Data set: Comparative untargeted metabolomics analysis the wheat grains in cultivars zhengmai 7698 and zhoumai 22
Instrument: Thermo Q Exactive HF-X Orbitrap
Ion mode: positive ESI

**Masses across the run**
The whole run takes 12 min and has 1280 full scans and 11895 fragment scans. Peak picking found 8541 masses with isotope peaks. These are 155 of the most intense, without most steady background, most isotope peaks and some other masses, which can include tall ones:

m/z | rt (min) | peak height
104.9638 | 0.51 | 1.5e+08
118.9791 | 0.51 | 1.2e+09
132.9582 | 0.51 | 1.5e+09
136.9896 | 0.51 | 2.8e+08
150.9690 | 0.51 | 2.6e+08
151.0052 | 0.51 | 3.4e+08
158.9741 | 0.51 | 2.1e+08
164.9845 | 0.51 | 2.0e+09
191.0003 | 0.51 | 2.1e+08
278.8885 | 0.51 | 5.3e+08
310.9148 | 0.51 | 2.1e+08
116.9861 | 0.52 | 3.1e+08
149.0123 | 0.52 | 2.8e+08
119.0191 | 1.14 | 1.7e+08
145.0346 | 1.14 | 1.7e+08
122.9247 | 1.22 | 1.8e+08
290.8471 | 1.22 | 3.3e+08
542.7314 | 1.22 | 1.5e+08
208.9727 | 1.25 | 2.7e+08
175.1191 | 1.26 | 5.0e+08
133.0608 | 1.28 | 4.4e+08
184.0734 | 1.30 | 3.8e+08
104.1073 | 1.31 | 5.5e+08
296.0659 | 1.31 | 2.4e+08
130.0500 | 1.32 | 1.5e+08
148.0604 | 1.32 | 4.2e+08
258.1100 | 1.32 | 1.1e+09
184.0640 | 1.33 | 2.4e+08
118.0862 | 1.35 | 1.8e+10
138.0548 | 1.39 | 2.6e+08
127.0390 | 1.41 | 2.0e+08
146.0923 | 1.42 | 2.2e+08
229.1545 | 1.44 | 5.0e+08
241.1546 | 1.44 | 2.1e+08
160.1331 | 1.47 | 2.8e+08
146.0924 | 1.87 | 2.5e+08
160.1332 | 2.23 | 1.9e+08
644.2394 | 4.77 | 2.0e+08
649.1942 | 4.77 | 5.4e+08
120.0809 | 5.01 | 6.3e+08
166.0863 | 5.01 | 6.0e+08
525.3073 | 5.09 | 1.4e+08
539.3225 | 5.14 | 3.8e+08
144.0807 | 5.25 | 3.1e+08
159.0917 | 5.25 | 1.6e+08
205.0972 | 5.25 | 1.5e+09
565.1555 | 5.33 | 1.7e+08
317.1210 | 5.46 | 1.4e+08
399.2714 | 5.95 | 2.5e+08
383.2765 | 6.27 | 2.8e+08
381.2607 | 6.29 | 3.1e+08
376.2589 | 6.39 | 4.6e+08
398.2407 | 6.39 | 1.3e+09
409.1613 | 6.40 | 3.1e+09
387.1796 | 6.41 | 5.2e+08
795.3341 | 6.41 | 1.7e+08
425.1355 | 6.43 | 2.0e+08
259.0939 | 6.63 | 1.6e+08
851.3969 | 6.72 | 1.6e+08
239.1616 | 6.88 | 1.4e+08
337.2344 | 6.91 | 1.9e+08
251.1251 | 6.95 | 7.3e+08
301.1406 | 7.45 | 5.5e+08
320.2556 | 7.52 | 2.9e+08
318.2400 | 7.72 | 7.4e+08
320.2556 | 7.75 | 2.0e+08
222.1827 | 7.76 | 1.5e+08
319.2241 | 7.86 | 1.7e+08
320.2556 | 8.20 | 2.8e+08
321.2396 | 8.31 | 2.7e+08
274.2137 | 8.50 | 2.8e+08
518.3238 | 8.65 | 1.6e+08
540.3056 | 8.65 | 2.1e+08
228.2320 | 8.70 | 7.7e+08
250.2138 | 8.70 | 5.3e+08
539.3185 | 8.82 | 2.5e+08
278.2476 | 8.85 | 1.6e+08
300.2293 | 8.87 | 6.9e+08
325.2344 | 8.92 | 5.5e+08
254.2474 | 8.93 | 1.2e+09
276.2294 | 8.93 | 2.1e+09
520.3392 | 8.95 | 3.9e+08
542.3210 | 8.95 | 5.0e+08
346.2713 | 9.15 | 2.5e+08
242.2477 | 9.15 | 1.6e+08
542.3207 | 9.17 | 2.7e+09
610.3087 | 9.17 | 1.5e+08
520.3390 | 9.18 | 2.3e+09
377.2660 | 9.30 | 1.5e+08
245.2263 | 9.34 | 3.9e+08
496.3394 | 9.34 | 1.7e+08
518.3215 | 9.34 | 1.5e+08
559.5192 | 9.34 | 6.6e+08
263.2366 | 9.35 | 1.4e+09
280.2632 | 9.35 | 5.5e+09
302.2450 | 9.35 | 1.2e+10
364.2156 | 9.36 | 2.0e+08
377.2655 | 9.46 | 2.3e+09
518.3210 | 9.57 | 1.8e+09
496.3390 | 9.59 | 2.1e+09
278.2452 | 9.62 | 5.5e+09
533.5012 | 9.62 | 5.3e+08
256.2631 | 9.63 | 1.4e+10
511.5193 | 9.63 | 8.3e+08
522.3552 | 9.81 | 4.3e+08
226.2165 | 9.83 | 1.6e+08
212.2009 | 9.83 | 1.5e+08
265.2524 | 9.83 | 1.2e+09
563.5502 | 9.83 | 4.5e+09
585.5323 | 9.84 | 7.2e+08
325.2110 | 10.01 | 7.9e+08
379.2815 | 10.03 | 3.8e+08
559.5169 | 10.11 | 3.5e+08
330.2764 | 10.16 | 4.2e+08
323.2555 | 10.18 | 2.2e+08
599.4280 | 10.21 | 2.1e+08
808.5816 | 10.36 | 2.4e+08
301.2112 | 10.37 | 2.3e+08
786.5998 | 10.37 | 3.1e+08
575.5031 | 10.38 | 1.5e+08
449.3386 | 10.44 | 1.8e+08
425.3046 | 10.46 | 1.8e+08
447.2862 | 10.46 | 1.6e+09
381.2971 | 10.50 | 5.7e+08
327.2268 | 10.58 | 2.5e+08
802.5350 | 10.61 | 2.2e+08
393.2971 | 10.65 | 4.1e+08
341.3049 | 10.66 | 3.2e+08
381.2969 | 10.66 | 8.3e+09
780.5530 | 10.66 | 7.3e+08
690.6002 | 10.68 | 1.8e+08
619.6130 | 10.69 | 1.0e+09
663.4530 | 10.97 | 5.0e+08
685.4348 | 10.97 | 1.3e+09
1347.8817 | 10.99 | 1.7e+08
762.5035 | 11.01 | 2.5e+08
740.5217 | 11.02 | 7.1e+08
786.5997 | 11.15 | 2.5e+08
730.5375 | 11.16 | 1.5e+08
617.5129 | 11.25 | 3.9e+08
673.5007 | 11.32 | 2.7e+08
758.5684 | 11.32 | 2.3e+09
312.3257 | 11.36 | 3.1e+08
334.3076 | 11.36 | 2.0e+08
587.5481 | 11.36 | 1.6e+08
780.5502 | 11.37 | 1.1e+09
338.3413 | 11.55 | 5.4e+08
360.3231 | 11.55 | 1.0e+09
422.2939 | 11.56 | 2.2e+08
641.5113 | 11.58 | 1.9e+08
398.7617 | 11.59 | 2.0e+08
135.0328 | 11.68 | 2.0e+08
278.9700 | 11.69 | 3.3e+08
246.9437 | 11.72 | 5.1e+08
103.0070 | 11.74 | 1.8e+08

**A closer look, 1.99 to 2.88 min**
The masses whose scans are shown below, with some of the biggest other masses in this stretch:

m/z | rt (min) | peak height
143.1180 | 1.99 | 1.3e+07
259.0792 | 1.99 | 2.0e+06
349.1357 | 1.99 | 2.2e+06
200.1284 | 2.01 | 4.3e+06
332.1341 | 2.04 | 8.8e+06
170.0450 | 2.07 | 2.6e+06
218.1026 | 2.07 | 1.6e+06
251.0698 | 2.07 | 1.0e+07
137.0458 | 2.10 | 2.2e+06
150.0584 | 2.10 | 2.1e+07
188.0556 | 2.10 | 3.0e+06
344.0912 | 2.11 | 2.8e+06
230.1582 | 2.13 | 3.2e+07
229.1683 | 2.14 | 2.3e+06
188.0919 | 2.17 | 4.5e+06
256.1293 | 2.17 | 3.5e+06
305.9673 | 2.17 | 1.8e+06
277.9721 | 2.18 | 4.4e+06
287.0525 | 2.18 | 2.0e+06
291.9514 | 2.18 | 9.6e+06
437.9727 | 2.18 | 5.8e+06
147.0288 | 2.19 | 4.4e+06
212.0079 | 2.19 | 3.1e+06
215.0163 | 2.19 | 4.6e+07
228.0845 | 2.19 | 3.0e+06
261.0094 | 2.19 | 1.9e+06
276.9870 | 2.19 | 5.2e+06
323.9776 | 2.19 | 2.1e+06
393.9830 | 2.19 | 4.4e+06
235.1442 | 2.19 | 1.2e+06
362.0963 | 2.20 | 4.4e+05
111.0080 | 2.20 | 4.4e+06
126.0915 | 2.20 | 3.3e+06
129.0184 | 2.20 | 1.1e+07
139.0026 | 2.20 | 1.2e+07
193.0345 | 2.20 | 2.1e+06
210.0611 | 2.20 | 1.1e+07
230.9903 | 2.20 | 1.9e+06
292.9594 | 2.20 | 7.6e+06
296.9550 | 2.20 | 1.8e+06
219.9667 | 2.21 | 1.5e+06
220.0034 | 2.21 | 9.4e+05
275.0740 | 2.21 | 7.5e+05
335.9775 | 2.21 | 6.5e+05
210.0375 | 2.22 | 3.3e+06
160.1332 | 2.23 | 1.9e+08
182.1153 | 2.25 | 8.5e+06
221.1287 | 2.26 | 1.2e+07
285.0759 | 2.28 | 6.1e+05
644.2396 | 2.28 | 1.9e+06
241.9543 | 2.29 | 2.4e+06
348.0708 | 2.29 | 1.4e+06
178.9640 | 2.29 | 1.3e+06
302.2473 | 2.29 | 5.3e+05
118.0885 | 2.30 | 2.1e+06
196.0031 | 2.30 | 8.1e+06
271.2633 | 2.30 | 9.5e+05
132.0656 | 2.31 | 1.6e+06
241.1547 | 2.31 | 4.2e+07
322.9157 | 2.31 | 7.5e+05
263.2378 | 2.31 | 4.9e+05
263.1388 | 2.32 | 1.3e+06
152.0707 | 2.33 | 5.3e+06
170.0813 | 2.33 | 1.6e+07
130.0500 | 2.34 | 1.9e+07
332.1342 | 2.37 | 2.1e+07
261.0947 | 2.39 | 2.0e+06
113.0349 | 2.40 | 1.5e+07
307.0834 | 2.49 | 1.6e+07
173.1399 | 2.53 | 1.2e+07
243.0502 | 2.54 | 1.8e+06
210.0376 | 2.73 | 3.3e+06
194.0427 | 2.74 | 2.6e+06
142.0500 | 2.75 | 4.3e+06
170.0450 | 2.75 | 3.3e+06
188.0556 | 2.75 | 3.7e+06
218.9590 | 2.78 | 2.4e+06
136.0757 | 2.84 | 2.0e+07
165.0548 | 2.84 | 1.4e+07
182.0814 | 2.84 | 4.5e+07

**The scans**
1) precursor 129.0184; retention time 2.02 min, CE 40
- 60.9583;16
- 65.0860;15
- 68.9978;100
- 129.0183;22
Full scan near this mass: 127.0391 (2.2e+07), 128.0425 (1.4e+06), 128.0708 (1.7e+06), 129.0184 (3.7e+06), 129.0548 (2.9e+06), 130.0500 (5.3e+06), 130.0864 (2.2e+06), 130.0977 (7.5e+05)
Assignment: Composition C5H5O4+; not identified further. May be an in-source fragment.
Peak assignments: 68.9978 = C3HO2+ (loss of C2H4O2); 129.0183 = C5H5O4+ (precursor)

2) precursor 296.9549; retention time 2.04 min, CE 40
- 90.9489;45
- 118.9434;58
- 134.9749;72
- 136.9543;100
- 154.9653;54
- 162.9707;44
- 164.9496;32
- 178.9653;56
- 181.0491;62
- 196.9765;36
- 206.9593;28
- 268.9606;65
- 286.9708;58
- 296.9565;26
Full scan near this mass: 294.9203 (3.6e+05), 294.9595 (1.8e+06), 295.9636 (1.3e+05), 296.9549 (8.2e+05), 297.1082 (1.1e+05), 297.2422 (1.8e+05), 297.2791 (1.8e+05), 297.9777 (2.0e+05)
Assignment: Likely inorganic or metal-containing ion.

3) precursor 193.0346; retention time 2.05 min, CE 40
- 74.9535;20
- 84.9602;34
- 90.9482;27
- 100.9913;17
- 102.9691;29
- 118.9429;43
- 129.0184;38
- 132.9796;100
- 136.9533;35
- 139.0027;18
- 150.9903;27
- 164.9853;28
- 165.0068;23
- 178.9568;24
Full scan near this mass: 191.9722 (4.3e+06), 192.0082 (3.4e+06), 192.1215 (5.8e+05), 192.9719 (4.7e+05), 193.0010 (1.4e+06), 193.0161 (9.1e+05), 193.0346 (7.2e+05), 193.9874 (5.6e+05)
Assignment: Composition C6H9O7+; not identified further. Much of the strong signal is not assigned to this ion. The spectrum may be mixed.

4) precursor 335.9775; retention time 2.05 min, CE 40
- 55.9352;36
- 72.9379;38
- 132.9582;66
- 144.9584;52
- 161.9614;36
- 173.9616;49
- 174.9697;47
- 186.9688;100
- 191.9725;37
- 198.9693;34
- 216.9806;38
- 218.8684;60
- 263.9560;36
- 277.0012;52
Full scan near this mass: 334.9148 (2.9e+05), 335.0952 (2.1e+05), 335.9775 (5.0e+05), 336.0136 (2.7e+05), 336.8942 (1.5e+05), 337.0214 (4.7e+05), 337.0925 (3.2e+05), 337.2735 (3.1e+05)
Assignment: Likely inorganic or metal-containing ion.

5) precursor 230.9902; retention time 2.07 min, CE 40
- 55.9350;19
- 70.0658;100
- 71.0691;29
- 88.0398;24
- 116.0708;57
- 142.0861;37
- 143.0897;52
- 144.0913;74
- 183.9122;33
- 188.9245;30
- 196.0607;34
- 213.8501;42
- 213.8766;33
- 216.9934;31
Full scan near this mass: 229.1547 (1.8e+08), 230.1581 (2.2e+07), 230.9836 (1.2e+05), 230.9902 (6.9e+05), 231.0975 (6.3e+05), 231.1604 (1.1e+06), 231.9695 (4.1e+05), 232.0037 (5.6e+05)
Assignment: Appears at about the same time as scan 3, and together they fit one molecule, C6H8O7, as [M+H]+ there and [M+K]+ here. Going by this scan only: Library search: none. No formula scored well. The spectrum may be mixed.

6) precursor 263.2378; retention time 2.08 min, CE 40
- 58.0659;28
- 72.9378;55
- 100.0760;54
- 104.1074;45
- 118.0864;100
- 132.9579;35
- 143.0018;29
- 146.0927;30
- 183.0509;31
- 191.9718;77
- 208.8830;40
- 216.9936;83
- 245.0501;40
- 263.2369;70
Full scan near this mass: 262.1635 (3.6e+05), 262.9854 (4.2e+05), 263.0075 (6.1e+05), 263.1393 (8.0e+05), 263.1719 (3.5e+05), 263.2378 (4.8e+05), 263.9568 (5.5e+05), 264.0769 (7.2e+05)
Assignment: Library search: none. No formula scored well. Fragments with one fitting formula: 58.0659 C3H8N+. The spectrum may be mixed.

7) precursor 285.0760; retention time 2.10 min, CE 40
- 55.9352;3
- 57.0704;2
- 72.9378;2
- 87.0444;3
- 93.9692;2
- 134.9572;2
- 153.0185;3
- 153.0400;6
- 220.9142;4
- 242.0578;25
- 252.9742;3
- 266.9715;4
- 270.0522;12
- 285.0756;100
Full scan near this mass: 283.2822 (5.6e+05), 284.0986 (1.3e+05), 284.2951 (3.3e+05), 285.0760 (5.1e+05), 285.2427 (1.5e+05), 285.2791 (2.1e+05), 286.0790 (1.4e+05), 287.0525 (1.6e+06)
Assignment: [M+H]+ of C16H12O5; a weak lead is Acacetin, COc1ccc(-c2cc(=O)c3c(O)cc(O)cc3o2)cc1 or something close to it.
Peak assignments: 87.0444 = C4H7O2+; 153.0185 = C7H5O4+; 242.0578 = C14H10O4+•; 270.0522 = C15H10O5+•; 285.0756 = C16H13O5+ (precursor)
Possible structures (probability): Acacetin, COc1ccc(-c2cc(=O)c3c(O)cc(O)cc3o2)cc1 as [M+H]+, p=0.29; 2-(3-hydroxy-4-methoxyphenyl)chromenylium-5,7-diol, COc1ccc(-c2ccc3c(O)cc(O)cc3[o+]2)cc1O as [M]+, p=0.15; Genkwanin, COc1cc(O)c2c(=O)cc(-c3ccc(O)cc3)oc2c1 as [M+H]+, p=0.10; something else, p=0.46

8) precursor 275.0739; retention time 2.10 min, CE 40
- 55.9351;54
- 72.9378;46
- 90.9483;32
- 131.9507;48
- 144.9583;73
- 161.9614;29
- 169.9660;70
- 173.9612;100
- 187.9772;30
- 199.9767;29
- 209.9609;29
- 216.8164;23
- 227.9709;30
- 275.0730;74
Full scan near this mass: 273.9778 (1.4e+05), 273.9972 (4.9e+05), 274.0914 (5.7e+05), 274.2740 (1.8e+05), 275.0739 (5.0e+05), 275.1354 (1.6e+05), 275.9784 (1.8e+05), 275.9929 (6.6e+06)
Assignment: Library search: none. No formula scored well.

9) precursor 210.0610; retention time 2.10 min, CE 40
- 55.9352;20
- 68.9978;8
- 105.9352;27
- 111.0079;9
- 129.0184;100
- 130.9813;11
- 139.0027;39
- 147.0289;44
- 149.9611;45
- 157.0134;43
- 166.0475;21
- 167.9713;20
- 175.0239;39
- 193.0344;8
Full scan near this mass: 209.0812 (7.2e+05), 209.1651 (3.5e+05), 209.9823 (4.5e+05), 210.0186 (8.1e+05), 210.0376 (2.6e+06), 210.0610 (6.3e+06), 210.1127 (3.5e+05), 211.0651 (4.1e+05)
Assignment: Comes out with scan 3, and together they fit one molecule, C6H8O7, as [M+H]+ there and [M+NH4]+ here. [M+NH4]+ of C6H8O7; a weak lead is Citric acid, O=C(O)CC(O)(CC(=O)O)C(=O)O or something close to it.
Peak assignments: 68.9978 = C3HO2+; 111.0079 = C5H3O3+; 129.0184 = C5H5O4+; 147.0289 = C5H7O5+ (loss of CH5NO2); 157.0134 = C6H5O5+ (loss of 2 H2O + NH3); 175.0239 = C6H7O6+ (loss of H2O + NH3); 193.0344 = C6H9O7+ (loss of NH3)
Possible structures for C6H8O7 [M+NH4]+ (probability): Citric acid, O=C(O)CC(O)(CC(=O)O)C(=O)O, p=0.26; something else, p=0.74

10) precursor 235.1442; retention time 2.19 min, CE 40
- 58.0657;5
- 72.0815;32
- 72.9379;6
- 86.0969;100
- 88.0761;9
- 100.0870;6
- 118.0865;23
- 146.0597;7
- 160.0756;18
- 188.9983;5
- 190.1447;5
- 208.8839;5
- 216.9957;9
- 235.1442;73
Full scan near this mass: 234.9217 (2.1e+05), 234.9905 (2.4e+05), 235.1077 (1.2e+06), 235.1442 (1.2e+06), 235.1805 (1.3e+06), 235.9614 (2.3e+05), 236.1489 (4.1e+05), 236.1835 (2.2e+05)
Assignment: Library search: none. No formula scored well. Fragments with one fitting formula: 100.0870 C4H10N3+, 88.0761 C4H10NO+, 86.0969 C5H12N+, 72.0815 C4H10N+, 58.0657 C3H8N+. Commonly read as 86.0969 (leucine or isoleucine immonium), though other structures fit. The spectrum may be mixed.

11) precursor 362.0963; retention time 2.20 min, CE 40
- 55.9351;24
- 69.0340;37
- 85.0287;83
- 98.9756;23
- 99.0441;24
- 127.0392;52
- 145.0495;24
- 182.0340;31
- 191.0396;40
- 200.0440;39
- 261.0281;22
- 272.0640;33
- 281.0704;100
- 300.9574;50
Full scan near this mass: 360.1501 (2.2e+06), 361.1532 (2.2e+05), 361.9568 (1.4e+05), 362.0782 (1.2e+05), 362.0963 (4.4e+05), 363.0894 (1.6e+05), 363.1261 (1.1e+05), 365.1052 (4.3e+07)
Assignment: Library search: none. No formula scored well. Neutral losses: C6H10O5 to 200.0440, C6H12O6 to 182.0340. Fragments with one fitting formula: 127.0392 C6H7O3+, 85.0287 C4H5O2+, 69.0340 C4H5O+.

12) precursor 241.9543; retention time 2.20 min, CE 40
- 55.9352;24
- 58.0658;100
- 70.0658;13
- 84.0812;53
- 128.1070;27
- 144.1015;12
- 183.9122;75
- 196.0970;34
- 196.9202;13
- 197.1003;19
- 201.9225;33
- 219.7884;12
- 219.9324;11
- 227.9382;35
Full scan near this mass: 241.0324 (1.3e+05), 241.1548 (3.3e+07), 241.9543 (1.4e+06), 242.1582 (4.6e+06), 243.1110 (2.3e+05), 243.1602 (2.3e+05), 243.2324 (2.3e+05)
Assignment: Reads as iron adduct ion (FeC4H10O6S+). The spectrum may be mixed.

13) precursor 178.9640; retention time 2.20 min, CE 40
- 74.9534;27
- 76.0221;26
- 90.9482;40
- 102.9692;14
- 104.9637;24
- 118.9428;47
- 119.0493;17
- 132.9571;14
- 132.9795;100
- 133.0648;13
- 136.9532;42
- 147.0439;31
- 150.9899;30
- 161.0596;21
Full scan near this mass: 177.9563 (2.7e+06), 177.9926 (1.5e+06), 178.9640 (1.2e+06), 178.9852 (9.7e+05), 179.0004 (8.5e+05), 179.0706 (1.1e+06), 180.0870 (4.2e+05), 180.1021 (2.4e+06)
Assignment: Likely inorganic or metal-containing ion. The spectrum may be mixed.

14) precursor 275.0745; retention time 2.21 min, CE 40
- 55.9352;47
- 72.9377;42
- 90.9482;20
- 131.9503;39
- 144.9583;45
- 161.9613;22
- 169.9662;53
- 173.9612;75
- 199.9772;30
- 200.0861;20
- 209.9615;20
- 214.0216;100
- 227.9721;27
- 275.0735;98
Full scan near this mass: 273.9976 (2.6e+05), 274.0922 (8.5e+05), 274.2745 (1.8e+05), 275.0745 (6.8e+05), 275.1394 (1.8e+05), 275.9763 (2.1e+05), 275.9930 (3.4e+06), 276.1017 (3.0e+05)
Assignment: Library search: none. No formula scored well.

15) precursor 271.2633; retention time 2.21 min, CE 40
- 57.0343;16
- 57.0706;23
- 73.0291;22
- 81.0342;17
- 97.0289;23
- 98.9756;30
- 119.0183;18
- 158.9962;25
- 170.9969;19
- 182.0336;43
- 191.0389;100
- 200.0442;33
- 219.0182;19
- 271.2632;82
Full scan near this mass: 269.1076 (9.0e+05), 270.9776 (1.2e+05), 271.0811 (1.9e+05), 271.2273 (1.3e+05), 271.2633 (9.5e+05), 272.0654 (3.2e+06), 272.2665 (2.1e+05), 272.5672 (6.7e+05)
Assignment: Ion C17H35O2+, likely [M+H]+ of C17H34O2; structure open. Much of the strong signal is not assigned to this ion.

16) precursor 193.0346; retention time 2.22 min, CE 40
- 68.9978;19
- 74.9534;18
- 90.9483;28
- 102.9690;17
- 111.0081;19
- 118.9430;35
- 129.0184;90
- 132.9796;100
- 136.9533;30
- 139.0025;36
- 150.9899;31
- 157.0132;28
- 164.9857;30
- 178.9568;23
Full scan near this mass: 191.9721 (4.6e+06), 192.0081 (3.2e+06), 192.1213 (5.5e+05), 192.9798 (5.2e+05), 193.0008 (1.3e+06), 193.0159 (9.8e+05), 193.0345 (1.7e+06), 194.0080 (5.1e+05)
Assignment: Comes out with scan 9, and the two masses fit one molecule, C6H8O7, as [M+NH4]+ there and [M+H]+ here. That would make the ion C6H9O7+.

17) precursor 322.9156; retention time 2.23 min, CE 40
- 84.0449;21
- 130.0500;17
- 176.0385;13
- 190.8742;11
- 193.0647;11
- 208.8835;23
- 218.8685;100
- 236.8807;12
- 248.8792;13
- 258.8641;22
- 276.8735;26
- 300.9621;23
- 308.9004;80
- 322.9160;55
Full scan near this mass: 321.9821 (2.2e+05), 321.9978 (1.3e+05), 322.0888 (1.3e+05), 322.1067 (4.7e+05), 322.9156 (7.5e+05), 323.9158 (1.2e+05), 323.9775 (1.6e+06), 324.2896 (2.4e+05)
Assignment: Likely inorganic or metal-containing ion.

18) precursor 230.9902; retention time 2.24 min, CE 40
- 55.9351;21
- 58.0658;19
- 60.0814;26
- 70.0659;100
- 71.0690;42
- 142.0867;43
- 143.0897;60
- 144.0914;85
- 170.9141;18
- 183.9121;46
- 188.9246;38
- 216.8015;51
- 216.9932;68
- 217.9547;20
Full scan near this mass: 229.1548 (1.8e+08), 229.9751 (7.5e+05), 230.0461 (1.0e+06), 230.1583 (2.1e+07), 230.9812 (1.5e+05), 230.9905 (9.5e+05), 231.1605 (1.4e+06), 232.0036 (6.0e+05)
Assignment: Comes out with scan 9, and the two masses fit one molecule, C6H8O7, as [M+NH4]+ there and [M+K]+ here. Without that clue: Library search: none. No formula scored well. The spectrum may be mixed.

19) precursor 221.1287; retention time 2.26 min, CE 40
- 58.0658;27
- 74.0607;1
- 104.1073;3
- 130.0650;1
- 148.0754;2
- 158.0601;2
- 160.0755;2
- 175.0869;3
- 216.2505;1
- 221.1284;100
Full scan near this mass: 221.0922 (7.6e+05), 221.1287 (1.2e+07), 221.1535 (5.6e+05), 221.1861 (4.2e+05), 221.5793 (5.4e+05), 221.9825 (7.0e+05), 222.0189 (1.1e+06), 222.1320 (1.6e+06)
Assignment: Ion C12H17N2O2+, likely [M+H]+ of C12H16N2O2; structure open.
Peak assignments: 58.0658 = C3H8N+; 74.0607 = C3H8NO+; 130.0650 = C9H8N+ (loss of C3H9NO2); 148.0754 = C9H10NO+ (loss of C3H7NO); 158.0601 = C10H8NO+; 160.0755 = C10H10NO+ (loss of C2H7NO); 175.0869 = C10H11N2O+ (loss of C2H6O); 221.1284 = C12H17N2O2+ (precursor)
Possible structures for C12H16N2O2 [M+H]+ (probability): O=c1cccc2n1CC1CC2CN(CO)C1, p=0.46; C[N+]1([O-])CC2CC(C1)c1cccc(=O)n1C2, p=0.03; something else, p=0.51

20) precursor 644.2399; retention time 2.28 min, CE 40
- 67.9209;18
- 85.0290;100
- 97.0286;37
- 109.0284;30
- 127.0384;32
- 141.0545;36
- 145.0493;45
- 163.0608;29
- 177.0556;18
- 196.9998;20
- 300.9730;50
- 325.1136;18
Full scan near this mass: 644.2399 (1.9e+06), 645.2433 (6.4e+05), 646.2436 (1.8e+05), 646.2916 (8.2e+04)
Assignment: Ion C25H42NO18+, likely [M+NH4]+ of C25H38O18; structure open.
Peak assignments: 85.0290 = C4H5O2+; 97.0286 = C5H5O2+; 109.0284 = C6H5O2+; 127.0384 = C6H7O3+; 141.0545 = C7H9O3+; 145.0493 = C6H9O4+; 163.0608 = C6H11O5+; 177.0556 = C10H9O3+; 325.1136 = C12H21O10+
Possible structures for C25H38O18 [M+NH4]+ (probability): COc1cc(O)ccc1OC1OC(COC2OC(COC3OC(CO)C(O)C(O)C3O)C(O)C(O)C2O)C(O)C(O)C1O, p=0.07; COc1cc(OC2OC(COC3OC(COC4OC(CO)C(O)C(O)C4O)C(O)C(O)C3O)C(O)C(O)C2O)ccc1O, p=0.07; COc1ccc(OC2OC(COC3OC(COC4OC(CO)C(O)C(O)C4O)C(O)C(O)C3O)C(O)C(O)C2O)cc1O, p=0.06; something else, p=0.80

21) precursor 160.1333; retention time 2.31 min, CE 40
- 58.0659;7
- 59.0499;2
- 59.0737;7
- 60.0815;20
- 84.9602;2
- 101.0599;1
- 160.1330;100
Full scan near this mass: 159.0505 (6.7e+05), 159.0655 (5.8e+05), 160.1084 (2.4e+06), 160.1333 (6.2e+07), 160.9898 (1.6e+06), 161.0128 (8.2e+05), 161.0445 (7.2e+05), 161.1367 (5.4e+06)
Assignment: Composition C8H18NO2+; not identified further.
Peak assignments: 58.0659 = C3H8N+; 59.0499 = C3H7O+; 60.0815 = C3H10N+; 101.0599 = C5H9O2+ (loss of C3H9N); 160.1330 = C8H18NO2+ (precursor)

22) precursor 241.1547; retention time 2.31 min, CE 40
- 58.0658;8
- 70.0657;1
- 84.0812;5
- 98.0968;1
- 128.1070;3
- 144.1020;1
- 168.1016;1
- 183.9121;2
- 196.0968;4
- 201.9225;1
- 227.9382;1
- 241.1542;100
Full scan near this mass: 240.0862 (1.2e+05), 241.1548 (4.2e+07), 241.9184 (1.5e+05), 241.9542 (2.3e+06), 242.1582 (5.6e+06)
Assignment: Composition C12H21N2O3+; not identified further. Likely class: Carboxylic acids and derivatives.
Peak assignments: 58.0658 = C3H8N+; 70.0657 = C4H8N+; 84.0812 = C5H10N+; 98.0968 = C6H12N+; 128.1070 = C7H14NO+; 144.1020 = C7H14NO2+ (loss of C5H7NO); 168.1016 = C9H14NO2+ (loss of C3H7NO); 196.0968 = C10H14NO3+ (loss of C2H7N); 241.1542 = C12H21N2O3+ (precursor)

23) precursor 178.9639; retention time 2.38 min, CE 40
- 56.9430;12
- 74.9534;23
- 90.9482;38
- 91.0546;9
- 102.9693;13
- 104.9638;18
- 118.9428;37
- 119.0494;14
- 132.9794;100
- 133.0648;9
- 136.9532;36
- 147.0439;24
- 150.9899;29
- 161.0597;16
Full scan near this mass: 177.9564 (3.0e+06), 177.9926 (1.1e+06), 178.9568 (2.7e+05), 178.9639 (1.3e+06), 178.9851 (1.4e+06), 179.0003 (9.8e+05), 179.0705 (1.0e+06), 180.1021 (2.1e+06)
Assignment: Likely inorganic or metal-containing ion. The spectrum may be mixed.

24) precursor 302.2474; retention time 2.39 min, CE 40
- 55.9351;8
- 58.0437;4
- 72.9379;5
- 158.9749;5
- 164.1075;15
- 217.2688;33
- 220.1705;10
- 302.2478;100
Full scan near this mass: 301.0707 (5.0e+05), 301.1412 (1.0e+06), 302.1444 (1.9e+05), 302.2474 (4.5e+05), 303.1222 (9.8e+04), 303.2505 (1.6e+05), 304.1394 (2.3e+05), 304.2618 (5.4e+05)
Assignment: Ion formula probably C20H32NO+.

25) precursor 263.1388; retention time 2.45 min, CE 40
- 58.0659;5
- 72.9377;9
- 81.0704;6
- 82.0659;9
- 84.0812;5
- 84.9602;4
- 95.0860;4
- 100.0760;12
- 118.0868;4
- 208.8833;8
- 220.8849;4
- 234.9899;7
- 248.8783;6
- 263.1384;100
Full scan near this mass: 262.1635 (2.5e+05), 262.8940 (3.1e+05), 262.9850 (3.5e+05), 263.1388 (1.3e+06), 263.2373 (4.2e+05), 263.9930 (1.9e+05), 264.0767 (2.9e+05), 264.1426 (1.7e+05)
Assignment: Ion formula probably C14H19N2O3+. The call may need more than this one scan. The spectrum may be mixed.

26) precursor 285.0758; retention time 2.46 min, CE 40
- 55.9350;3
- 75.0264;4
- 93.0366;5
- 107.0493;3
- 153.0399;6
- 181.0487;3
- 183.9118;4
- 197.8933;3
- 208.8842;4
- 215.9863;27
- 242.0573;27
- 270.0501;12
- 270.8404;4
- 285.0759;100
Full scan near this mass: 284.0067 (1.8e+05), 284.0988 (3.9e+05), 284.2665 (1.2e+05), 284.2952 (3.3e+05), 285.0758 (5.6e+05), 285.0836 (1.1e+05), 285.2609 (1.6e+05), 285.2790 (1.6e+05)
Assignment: Composition C16H13O5+; not identified further. A better scan would help confirm this.

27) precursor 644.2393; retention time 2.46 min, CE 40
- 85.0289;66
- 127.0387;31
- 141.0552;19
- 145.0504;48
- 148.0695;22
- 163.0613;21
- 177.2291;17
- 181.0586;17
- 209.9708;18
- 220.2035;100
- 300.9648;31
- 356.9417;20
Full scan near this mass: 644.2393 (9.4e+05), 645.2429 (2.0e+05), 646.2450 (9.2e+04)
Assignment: Ion formula probably C25H42NO18+.

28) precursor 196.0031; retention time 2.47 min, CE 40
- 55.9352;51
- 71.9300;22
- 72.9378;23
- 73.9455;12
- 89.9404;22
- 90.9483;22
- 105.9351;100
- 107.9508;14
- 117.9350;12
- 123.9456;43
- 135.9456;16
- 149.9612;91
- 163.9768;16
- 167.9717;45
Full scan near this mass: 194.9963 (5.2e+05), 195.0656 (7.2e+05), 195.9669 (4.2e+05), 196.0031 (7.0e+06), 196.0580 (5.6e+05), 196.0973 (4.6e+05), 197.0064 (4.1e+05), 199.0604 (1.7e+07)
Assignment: Likely inorganic or metal-containing ion.

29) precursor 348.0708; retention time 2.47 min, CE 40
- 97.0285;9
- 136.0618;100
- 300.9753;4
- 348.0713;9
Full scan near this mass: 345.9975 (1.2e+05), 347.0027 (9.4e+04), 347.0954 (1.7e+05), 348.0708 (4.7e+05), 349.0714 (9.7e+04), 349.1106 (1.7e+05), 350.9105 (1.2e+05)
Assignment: [M+H]+ of C10H14N5O7P, probably adenosine 5'-monophosphate, Nc1ncnc2c1ncn2C1OC(COP(=O)(O)O)C(O)C1O. Likely class: Purine nucleotides.
Peak assignments: 97.0285 = C5H5O2+; 136.0618 = C5H6N5+ protonated adenine; 348.0713 = C10H15N5O7P+ (precursor)
Possible structures for C10H14N5O7P [M+H]+ (probability): adenosine 5'-monophosphate, Nc1ncnc2c1ncn2C1OC(COP(=O)(O)O)C(O)C1O, p=0.74; 2'-Adenylic acid, Nc1ncnc2c1ncn2C1OC(CO)C(O)C1OP(=O)(O)O, p=0.05; something else, p=0.21

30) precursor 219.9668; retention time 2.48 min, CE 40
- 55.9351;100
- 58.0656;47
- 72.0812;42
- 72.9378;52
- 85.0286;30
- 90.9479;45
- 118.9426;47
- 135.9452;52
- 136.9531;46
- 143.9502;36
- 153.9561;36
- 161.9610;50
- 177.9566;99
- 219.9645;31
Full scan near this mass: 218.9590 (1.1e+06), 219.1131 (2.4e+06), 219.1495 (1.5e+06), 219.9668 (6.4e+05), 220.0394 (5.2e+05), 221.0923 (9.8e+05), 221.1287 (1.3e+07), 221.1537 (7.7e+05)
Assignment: Likely inorganic or metal-containing ion. The spectrum may be mixed.

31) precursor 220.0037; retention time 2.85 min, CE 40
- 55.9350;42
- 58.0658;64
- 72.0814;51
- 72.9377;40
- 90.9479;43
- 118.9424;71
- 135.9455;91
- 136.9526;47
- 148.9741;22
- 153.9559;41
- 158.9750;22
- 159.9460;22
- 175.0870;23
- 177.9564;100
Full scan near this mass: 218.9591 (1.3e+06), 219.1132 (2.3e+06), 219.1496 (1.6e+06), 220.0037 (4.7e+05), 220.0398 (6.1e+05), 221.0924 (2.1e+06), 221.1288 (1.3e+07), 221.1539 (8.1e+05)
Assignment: Likely inorganic or metal-containing ion. The spectrum may be mixed.

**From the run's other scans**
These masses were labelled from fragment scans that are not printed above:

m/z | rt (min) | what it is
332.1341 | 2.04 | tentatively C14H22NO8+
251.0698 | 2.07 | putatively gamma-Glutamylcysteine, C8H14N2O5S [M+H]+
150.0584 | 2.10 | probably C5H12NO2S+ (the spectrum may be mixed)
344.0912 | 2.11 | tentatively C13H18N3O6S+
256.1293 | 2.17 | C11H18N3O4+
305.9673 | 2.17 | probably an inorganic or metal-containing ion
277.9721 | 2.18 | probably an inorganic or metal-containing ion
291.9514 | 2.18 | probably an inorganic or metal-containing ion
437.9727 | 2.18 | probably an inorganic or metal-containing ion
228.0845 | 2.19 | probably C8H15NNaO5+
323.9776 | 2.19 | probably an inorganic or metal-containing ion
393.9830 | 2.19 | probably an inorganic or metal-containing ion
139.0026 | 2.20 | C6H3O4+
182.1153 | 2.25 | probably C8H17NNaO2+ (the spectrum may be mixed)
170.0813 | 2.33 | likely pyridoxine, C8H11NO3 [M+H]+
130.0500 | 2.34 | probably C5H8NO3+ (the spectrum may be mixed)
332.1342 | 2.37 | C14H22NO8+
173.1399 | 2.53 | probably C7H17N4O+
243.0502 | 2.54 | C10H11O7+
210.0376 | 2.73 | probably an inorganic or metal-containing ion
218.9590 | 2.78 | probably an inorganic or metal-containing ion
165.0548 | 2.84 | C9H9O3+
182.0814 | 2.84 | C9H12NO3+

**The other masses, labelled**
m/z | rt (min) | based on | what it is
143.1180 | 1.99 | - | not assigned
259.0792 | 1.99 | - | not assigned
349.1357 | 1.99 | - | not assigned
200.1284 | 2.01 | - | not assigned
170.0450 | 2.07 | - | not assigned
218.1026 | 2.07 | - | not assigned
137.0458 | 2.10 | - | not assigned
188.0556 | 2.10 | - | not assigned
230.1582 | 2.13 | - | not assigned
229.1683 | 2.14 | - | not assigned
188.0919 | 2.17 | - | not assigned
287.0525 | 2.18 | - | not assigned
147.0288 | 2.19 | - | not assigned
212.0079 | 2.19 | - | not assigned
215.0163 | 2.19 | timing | probably [M+Na]+ of the molecule that gives 210.0611 (tentatively Citric acid or an isomer)
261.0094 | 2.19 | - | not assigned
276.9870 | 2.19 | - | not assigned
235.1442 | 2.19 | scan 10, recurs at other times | not assigned (perhaps background, or a peak's tail)
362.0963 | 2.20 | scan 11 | not assigned
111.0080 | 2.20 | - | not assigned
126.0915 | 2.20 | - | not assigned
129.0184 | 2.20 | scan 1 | C5H5O4+
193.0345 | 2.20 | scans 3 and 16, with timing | probably [M+H]+ of the molecule that gives 210.0611 (tentatively Citric acid or an isomer)
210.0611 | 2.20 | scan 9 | tentatively Citric acid or an isomer, C6H8O7 [M+NH4]+
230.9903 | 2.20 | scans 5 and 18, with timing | probably [M+K]+ of the molecule that gives 210.0611 (tentatively Citric acid or an isomer)
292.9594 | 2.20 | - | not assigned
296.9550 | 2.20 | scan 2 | probably an inorganic or metal-containing ion
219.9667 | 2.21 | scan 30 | probably an inorganic or metal-containing ion
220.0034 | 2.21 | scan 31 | probably an inorganic or metal-containing ion
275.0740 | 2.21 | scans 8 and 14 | not assigned
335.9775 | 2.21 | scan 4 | probably an inorganic or metal-containing ion
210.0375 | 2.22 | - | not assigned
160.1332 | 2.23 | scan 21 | C8H18NO2+
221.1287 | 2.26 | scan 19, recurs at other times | probably C12H16N2O2 [M+H]+ (perhaps background, or a peak's tail)
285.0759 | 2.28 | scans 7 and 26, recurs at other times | tentatively Acacetin or an isomer, C16H12O5 [M+H]+ (perhaps background, or a peak's tail)
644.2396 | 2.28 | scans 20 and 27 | probably C25H38O18 [M+NH4]+
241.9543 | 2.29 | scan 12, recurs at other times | probably an iron adduct ion (perhaps background, or a peak's tail)
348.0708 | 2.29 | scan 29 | likely adenosine 5'-monophosphate, C10H14N5O7P [M+H]+
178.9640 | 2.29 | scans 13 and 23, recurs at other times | probably an inorganic or metal-containing ion (perhaps background, or a peak's tail)
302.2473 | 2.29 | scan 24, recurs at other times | tentatively C20H32NO+ (perhaps background, or a peak's tail)
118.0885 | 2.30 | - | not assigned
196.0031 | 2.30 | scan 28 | probably an inorganic or metal-containing ion
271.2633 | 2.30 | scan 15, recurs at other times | probably C17H34O2 [M+H]+ (the spectrum may be mixed) (perhaps background, or a peak's tail)
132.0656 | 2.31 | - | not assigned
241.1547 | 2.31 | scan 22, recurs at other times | C12H21N2O3+ (perhaps background, or a peak's tail)
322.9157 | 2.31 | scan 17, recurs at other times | probably an inorganic or metal-containing ion (perhaps background, or a peak's tail)
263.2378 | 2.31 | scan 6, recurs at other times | not assigned (perhaps background, or a peak's tail)
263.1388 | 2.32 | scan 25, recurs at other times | tentatively C14H19N2O3+ (the spectrum may be mixed) (perhaps background, or a peak's tail)
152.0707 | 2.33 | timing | probably [M+H-H2O]+ of the molecule that gives 170.0813 (likely pyridoxine)
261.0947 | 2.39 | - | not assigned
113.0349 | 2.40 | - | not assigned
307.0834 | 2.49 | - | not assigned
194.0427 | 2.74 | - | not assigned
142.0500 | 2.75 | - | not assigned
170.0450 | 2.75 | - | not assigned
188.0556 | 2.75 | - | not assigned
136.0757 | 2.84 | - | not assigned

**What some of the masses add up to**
- At 2.20 min, 4 masses probably come from one molecule, tentatively Citric acid or an isomer (C6H8O7): 210.0611 [M+NH4]+, 193.0345 [M+H]+, 215.0163 [M+Na]+ and 230.9903 [M+K]+.
- At 2.33 min, 2 masses probably come from one molecule, likely pyridoxine (C8H11NO3): 170.0813 [M+H]+ and 152.0707 [M+H-H2O]+.